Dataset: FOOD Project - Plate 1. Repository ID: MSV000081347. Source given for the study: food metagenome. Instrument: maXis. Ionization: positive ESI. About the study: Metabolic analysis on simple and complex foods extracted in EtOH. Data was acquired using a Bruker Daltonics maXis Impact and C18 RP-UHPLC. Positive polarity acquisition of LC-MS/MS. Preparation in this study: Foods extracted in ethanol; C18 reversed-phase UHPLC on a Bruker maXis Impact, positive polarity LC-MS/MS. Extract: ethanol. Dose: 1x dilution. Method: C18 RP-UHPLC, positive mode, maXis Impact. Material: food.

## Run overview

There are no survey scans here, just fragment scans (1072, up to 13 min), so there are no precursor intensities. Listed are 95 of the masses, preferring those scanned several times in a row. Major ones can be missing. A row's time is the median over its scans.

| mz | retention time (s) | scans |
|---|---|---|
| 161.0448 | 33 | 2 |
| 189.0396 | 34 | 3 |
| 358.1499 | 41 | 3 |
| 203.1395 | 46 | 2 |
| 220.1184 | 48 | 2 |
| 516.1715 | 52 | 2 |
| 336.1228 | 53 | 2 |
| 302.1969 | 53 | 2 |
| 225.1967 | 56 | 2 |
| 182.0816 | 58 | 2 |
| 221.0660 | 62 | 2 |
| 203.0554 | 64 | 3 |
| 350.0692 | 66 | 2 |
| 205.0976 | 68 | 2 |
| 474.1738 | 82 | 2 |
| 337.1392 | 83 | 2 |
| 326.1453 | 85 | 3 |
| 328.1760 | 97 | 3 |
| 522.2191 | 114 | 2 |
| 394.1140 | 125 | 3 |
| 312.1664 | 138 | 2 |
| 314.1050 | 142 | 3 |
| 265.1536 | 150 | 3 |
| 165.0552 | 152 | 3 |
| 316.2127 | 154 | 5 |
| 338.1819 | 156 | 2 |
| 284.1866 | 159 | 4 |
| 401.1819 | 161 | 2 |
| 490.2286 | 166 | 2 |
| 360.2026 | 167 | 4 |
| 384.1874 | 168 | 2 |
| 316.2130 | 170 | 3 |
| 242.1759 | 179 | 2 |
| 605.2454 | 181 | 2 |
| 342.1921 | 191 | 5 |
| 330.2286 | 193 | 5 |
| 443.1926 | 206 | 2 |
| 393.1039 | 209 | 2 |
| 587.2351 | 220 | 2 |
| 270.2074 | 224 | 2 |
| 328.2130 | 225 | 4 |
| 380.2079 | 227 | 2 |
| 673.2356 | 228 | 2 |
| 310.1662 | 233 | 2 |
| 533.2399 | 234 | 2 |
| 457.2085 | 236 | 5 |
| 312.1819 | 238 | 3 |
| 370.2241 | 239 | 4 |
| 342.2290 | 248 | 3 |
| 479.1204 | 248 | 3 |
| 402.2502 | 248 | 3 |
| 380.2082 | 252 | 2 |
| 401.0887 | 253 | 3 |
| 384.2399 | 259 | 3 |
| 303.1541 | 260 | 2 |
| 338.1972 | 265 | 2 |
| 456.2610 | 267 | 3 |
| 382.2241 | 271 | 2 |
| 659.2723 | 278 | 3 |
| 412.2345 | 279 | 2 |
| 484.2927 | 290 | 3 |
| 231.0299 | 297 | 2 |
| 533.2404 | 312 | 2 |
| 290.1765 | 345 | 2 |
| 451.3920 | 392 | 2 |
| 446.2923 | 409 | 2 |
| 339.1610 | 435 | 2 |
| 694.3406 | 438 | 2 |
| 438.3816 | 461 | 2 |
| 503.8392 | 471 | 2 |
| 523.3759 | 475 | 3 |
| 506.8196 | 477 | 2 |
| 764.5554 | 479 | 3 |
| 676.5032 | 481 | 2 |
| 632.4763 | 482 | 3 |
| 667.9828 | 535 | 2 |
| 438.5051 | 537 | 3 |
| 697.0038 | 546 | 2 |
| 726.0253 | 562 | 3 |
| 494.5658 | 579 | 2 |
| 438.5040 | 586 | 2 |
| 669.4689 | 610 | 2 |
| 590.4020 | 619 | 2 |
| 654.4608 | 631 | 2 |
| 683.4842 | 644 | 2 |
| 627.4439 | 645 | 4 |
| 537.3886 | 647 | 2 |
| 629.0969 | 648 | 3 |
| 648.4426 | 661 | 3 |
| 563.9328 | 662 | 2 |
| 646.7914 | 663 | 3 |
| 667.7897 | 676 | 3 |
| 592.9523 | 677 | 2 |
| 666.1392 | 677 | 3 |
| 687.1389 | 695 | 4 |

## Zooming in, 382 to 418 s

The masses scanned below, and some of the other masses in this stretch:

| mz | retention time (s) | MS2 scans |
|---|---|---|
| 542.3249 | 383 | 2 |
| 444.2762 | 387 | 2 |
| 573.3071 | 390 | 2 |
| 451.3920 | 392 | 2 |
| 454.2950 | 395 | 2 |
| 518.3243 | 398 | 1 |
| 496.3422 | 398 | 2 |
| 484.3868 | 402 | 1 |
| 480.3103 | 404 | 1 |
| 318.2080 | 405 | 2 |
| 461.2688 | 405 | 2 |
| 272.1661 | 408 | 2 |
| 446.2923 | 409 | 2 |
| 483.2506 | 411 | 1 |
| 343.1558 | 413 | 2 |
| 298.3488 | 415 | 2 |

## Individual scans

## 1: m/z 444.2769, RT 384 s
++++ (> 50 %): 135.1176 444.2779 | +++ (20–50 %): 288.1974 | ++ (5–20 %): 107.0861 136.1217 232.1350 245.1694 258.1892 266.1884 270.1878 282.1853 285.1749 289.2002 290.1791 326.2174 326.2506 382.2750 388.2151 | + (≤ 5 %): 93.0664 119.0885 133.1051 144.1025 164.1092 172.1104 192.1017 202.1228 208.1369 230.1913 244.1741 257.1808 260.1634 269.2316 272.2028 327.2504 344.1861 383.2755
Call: Best ion formula, uncertain: C26H38NO5+. (p = 0.53).
Fragment ions: 107.0861 = C8H11+; 135.1176 = C10H15+; 144.1025 = C7H14NO2+; 192.1017 = C11H14NO2+; 202.1228 = C13H16NO+; 230.1913 = C16H24N+; 232.1350 = C14H18NO2+; 266.1884 = C16H26O3+•; 270.1878 = C18H24NO+; 272.2028 = C18H26NO+; 282.1853 = C19H24NO+; 288.1974 = C18H26NO2+; 326.2506 = C22H32NO+; 344.1861 = C20H26NO4+; 382.2750 = C25H36NO2+ (loss of CH2O3); 388.2151 = C22H30NO5+ (loss of C4H8); 444.2779 = C26H38NO5+ (precursor)

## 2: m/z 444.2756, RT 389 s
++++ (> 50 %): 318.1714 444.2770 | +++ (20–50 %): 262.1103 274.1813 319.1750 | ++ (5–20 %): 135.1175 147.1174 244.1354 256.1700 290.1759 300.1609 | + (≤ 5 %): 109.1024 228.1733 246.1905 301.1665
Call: Tentative formulas, best first: C26H38NO5+ 0.55. If C26H38NO5+: assigned ions: 318.1714 C18H24NO4+, 300.1609 C18H22NO3+, 290.1759 C17H24NO3+, 274.1813 C17H24NO2+, 262.1103 C14H16NO4+, 256.1700 C17H22NO+, 244.1354 C15H18NO2+, 147.1174 C11H15+, 135.1175 C10H15+, 109.1024 C8H13+. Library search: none.

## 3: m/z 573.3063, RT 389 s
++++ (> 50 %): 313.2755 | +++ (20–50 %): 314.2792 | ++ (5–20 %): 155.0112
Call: Probably LPI 16:0, C25H49O12P, as [M+H]+. (p = 0.90).
Fragment ions: 155.0112 = C3H8O5P+; 313.2755 = C19H37O3+

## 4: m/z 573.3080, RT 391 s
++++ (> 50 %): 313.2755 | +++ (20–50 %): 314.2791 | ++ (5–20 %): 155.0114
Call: Probably LPI 16:0, C25H49O12P, as [M+H]+. (p = 0.90).
Fragment ions: 155.0114 = C3H8O5P+; 313.2755 = C19H37O3+

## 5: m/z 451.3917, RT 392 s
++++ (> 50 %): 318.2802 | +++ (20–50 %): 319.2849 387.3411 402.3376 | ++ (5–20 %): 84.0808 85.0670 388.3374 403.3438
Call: Tentative formulas, best first: C27H51N2O3+ 0.76. If right, neutral C27H50N2O3, [M+H]+. If C27H51N2O3+: peaks explained: 402.3376 C26H44NO2+, 387.3411 C25H43N2O+, 318.2802 C21H36NO+, 84.0808 C5H10N+. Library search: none.

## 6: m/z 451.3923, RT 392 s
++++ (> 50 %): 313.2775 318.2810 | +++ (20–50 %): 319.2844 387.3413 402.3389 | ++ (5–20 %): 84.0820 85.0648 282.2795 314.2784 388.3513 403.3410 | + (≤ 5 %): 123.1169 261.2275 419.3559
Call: Tentative formulas, best first: C27H51N2O3+ 0.63. If right, neutral C27H50N2O3, [M+H]+. If C27H51N2O3+: assigned product ions: 402.3389 C26H44NO2+, 387.3413 C25H43N2O+, 318.2810 C21H36NO+, 282.2795 C18H36NO+, 123.1169 C9H15+, 85.0648 C5H9O+, 84.0820 C5H10N+. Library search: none.

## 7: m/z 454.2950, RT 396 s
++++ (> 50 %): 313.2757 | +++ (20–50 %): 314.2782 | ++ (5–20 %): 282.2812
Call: Lipid: LPE 16:0 (C21H44NO7P, [M+H]+).
Fragment ions: 282.2812 = C18H36NO+; 313.2757 = C19H37O3+

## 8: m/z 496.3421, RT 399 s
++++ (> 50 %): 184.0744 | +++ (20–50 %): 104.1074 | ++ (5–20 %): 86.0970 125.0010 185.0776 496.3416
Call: [M+H]+ of LPC 16:0, C24H50NO7P (rule-based lipid annotation).
Fragment ions: 86.0970 = C5H12N+; 104.1074 = C5H14NO+; 125.0010 = C2H6O4P+; 184.0744 = C5H15NO4P+; 496.3416 = C24H51NO7P+ (precursor)

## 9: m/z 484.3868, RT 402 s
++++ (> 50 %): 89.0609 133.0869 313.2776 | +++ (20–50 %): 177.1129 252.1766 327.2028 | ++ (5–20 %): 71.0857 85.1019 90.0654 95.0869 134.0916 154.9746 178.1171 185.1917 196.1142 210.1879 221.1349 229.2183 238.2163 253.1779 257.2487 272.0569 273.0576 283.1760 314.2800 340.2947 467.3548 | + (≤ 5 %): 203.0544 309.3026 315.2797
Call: Best ion formula, uncertain: C24H54NO8+. (p = 0.65).
Fragment ions: 71.0857 = C5H11+; 85.1019 = C6H13+; 89.0609 = C4H9O2+; 95.0869 = C7H11+; 133.0869 = C6H13O3+; 177.1129 = C8H17O4+; 185.1917 = C12H25O+; 229.2183 = C14H29O2+; 238.2163 = C15H28NO+; 257.2487 = C16H33O2+; 283.1760 = C12H27O7+; 327.2028 = C14H31O8+

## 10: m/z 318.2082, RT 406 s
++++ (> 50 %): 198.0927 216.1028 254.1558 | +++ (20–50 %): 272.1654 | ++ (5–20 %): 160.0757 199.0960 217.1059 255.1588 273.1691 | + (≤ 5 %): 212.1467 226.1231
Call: The ion is C19H28NO3+. (p = 0.97).
Fragment ions: 160.0757 = C10H10NO+; 216.1028 = C13H14NO2+; 254.1558 = C17H20NO+; 272.1654 = C17H22NO2+ (loss of C2H6O)

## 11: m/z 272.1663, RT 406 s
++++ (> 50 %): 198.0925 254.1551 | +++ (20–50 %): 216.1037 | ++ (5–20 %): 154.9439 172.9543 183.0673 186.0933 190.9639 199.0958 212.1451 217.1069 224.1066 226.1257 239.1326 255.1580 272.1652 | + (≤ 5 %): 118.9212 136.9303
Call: Likely formula C17H21NO2 ([M+H]+, ion C17H22NO2+). (p = 0.83).
Fragment ions: 186.0933 = C12H12NO+ (loss of C5H10O); 198.0925 = C13H12NO+ (loss of C4H10O); 212.1451 = C15H18N+ (loss of C2H4O2); 216.1037 = C13H14NO2+ (loss of C4H8); 224.1066 = C15H14NO+; 254.1551 = C17H20NO+ (loss of H2O); 272.1652 = C17H22NO2+ (precursor)

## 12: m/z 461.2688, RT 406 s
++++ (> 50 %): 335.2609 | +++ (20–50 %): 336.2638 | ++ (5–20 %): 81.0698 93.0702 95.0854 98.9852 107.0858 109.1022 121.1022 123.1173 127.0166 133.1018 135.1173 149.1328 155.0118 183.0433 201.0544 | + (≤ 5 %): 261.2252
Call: Likely formula C23H41O7P ([M+H]+, ion C23H42O7P+). (p = 0.99).
Structure candidates for C23H41O7P [M+H]+, most likely first: 44% CCC=CCC=CCC=CCCCCCCCC(=O)OCC(O)COP(=O)(O)OCC; 4% CCC=CCC=CCC=CCCCCCCCC(=O)OC(CO)COP(=O)(O)OCC (in silico); 52% none of these
Fragment ions: 81.0698 = C6H9+; 93.0702 = C7H9+; 95.0854 = C7H11+; 98.9852 = H4O4P+; 107.0858 = C8H11+; 109.1022 = C8H13+; 121.1022 = C9H13+; 123.1173 = C9H15+; 127.0166 = C2H8O4P+; 133.1018 = C10H13+; 135.1173 = C10H15+; 149.1328 = C11H17+; 155.0118 = C3H8O5P+; 183.0433 = C5H12O5P+; 335.2609 = C21H35O3+

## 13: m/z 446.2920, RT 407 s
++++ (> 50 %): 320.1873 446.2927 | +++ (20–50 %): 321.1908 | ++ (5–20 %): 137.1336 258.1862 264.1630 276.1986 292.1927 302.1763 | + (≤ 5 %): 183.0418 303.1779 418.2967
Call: Best ion formula, uncertain: C26H40NO5+. (p = 0.57).
Fragment ions: 137.1336 = C10H17+; 258.1862 = C17H24NO+; 276.1986 = C17H26NO2+; 292.1927 = C17H26NO3+; 302.1763 = C18H24NO3+; 320.1873 = C18H26NO4+; 418.2967 = C25H40NO4+ (loss of CO); 446.2927 = C26H40NO5+ (precursor)

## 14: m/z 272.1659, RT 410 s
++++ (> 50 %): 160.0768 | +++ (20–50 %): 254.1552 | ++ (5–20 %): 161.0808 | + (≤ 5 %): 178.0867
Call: Likely formula C17H21NO2 ([M+H]+, ion C17H22NO2+). (p = 0.90).
Fragment ions: 160.0768 = C10H10NO+; 178.0867 = C10H12NO2+ (loss of C7H10); 254.1552 = C17H20NO+ (loss of H2O)

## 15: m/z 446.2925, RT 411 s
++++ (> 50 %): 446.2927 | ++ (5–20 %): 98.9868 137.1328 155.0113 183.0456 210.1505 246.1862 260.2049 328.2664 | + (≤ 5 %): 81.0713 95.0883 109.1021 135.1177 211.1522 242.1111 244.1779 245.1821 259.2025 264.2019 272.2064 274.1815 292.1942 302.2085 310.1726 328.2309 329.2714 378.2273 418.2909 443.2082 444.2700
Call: Small ions: 137.1328 C10H17+, 135.1177 C10H15+, 109.1021 C8H13+, 81.0713 C6H9+. Formula: undetermined. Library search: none.

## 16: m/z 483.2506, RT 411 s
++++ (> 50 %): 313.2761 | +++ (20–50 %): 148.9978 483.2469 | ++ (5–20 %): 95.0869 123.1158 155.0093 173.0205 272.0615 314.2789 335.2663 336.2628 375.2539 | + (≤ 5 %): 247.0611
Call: Likely formula C23H41O7P ([M+Na]+, ion C23H41NaO7P+). (p = 0.81).
Structure candidates for C23H41O7P [M+Na]+, most likely first: 49% CCC=CCC=CCC=CCCCCCCCC(=O)OCC(O)COP(=O)(O)OCC; 51% none of these
Fragment ions: 95.0869 = C7H11+; 148.9978 = C2H7NaO4P+; 313.2761 = C19H37O3+; 483.2469 = C23H41NaO7P+ (precursor)

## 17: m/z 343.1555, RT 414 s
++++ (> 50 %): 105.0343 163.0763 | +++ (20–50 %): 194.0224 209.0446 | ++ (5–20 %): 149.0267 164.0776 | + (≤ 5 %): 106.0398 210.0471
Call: [M+H]+ of C20H22O5; best candidate, uncertain: Di(propylene glycol) dibenzoate, CC(COCC(C)OC(=O)c1ccccc1)OC(=O)c1ccccc1. (p = 0.59). Likely class: Benzene and substituted derivatives.
Structure candidates for C20H22O5 [M+H]+, most likely first: 59% Di(propylene glycol) dibenzoate, CC(COCC(C)OC(=O)c1ccccc1)OC(=O)c1ccccc1; 18% 2-(2-benzoyloxypropoxy)propyl benzoate, CC(COC(=O)c1ccccc1)OCC(C)OC(=O)c1ccccc1; 11% 3-(3-benzoyloxypropoxy)propyl benzoate, O=C(OCCCOCCCOC(=O)c1ccccc1)c1ccccc1; 4% 2-(1-benzoyloxypropan-2-yloxy)propyl benzoate, CC(COC(=O)c1ccccc1)OC(C)COC(=O)c1ccccc1; 8% none of these
Fragment ions: 105.0343 = C7H5O+; 163.0763 = C10H11O2+; 194.0224 = C9H6O5+•; 209.0446 = C10H9O5+

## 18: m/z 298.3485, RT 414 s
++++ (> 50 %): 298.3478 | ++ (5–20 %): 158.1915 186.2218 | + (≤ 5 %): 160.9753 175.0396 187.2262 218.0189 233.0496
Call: The ion is C20H44N+. A better scan would help confirm this. (p = 0.95).
Fragment ions: 158.1915 = C10H24N+; 186.2218 = C12H28N+; 298.3478 = C20H44N+ (precursor)

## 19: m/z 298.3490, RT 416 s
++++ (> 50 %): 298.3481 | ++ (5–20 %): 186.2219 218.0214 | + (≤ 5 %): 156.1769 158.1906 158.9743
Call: The ion is C20H44N+.

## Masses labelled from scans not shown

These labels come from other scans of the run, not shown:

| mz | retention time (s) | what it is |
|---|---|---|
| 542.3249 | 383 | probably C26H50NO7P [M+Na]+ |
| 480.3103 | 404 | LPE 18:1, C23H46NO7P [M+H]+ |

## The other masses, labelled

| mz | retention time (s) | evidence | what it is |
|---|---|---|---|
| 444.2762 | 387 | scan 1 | tentatively C26H38NO5+ |
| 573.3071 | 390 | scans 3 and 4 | likely LPI 16:0, C25H49O12P [M+H]+ |
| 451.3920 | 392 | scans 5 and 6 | unassigned |
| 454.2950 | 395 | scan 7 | LPE 16:0, C21H44NO7P [M+H]+ |
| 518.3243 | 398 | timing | probably [M+Na]+ of the molecule that gives 496.3422 (LPC 16:0) |
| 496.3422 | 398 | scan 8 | LPC 16:0, C24H50NO7P [M+H]+ |
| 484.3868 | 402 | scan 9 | tentatively C24H54NO8+ |
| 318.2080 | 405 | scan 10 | C19H28NO3+ |
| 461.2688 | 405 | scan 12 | probably C23H41O7P [M+H]+ |
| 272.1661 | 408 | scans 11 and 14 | probably C17H21NO2 [M+H]+ |
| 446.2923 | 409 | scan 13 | tentatively C26H40NO5+ |
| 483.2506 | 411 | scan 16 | probably C23H41O7P [M+Na]+ |
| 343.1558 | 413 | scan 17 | tentatively Di(propylene glycol) dibenzoate, C20H22O5 [M+H]+, usually a lab contaminant |
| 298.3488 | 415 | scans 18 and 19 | probably C20H44N+ |

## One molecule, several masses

- At 398 s, 2 masses probably come from one molecule, LPC 16:0 (C24H50NO7P): 496.3422 [M+H]+ and 518.3243 [M+Na]+.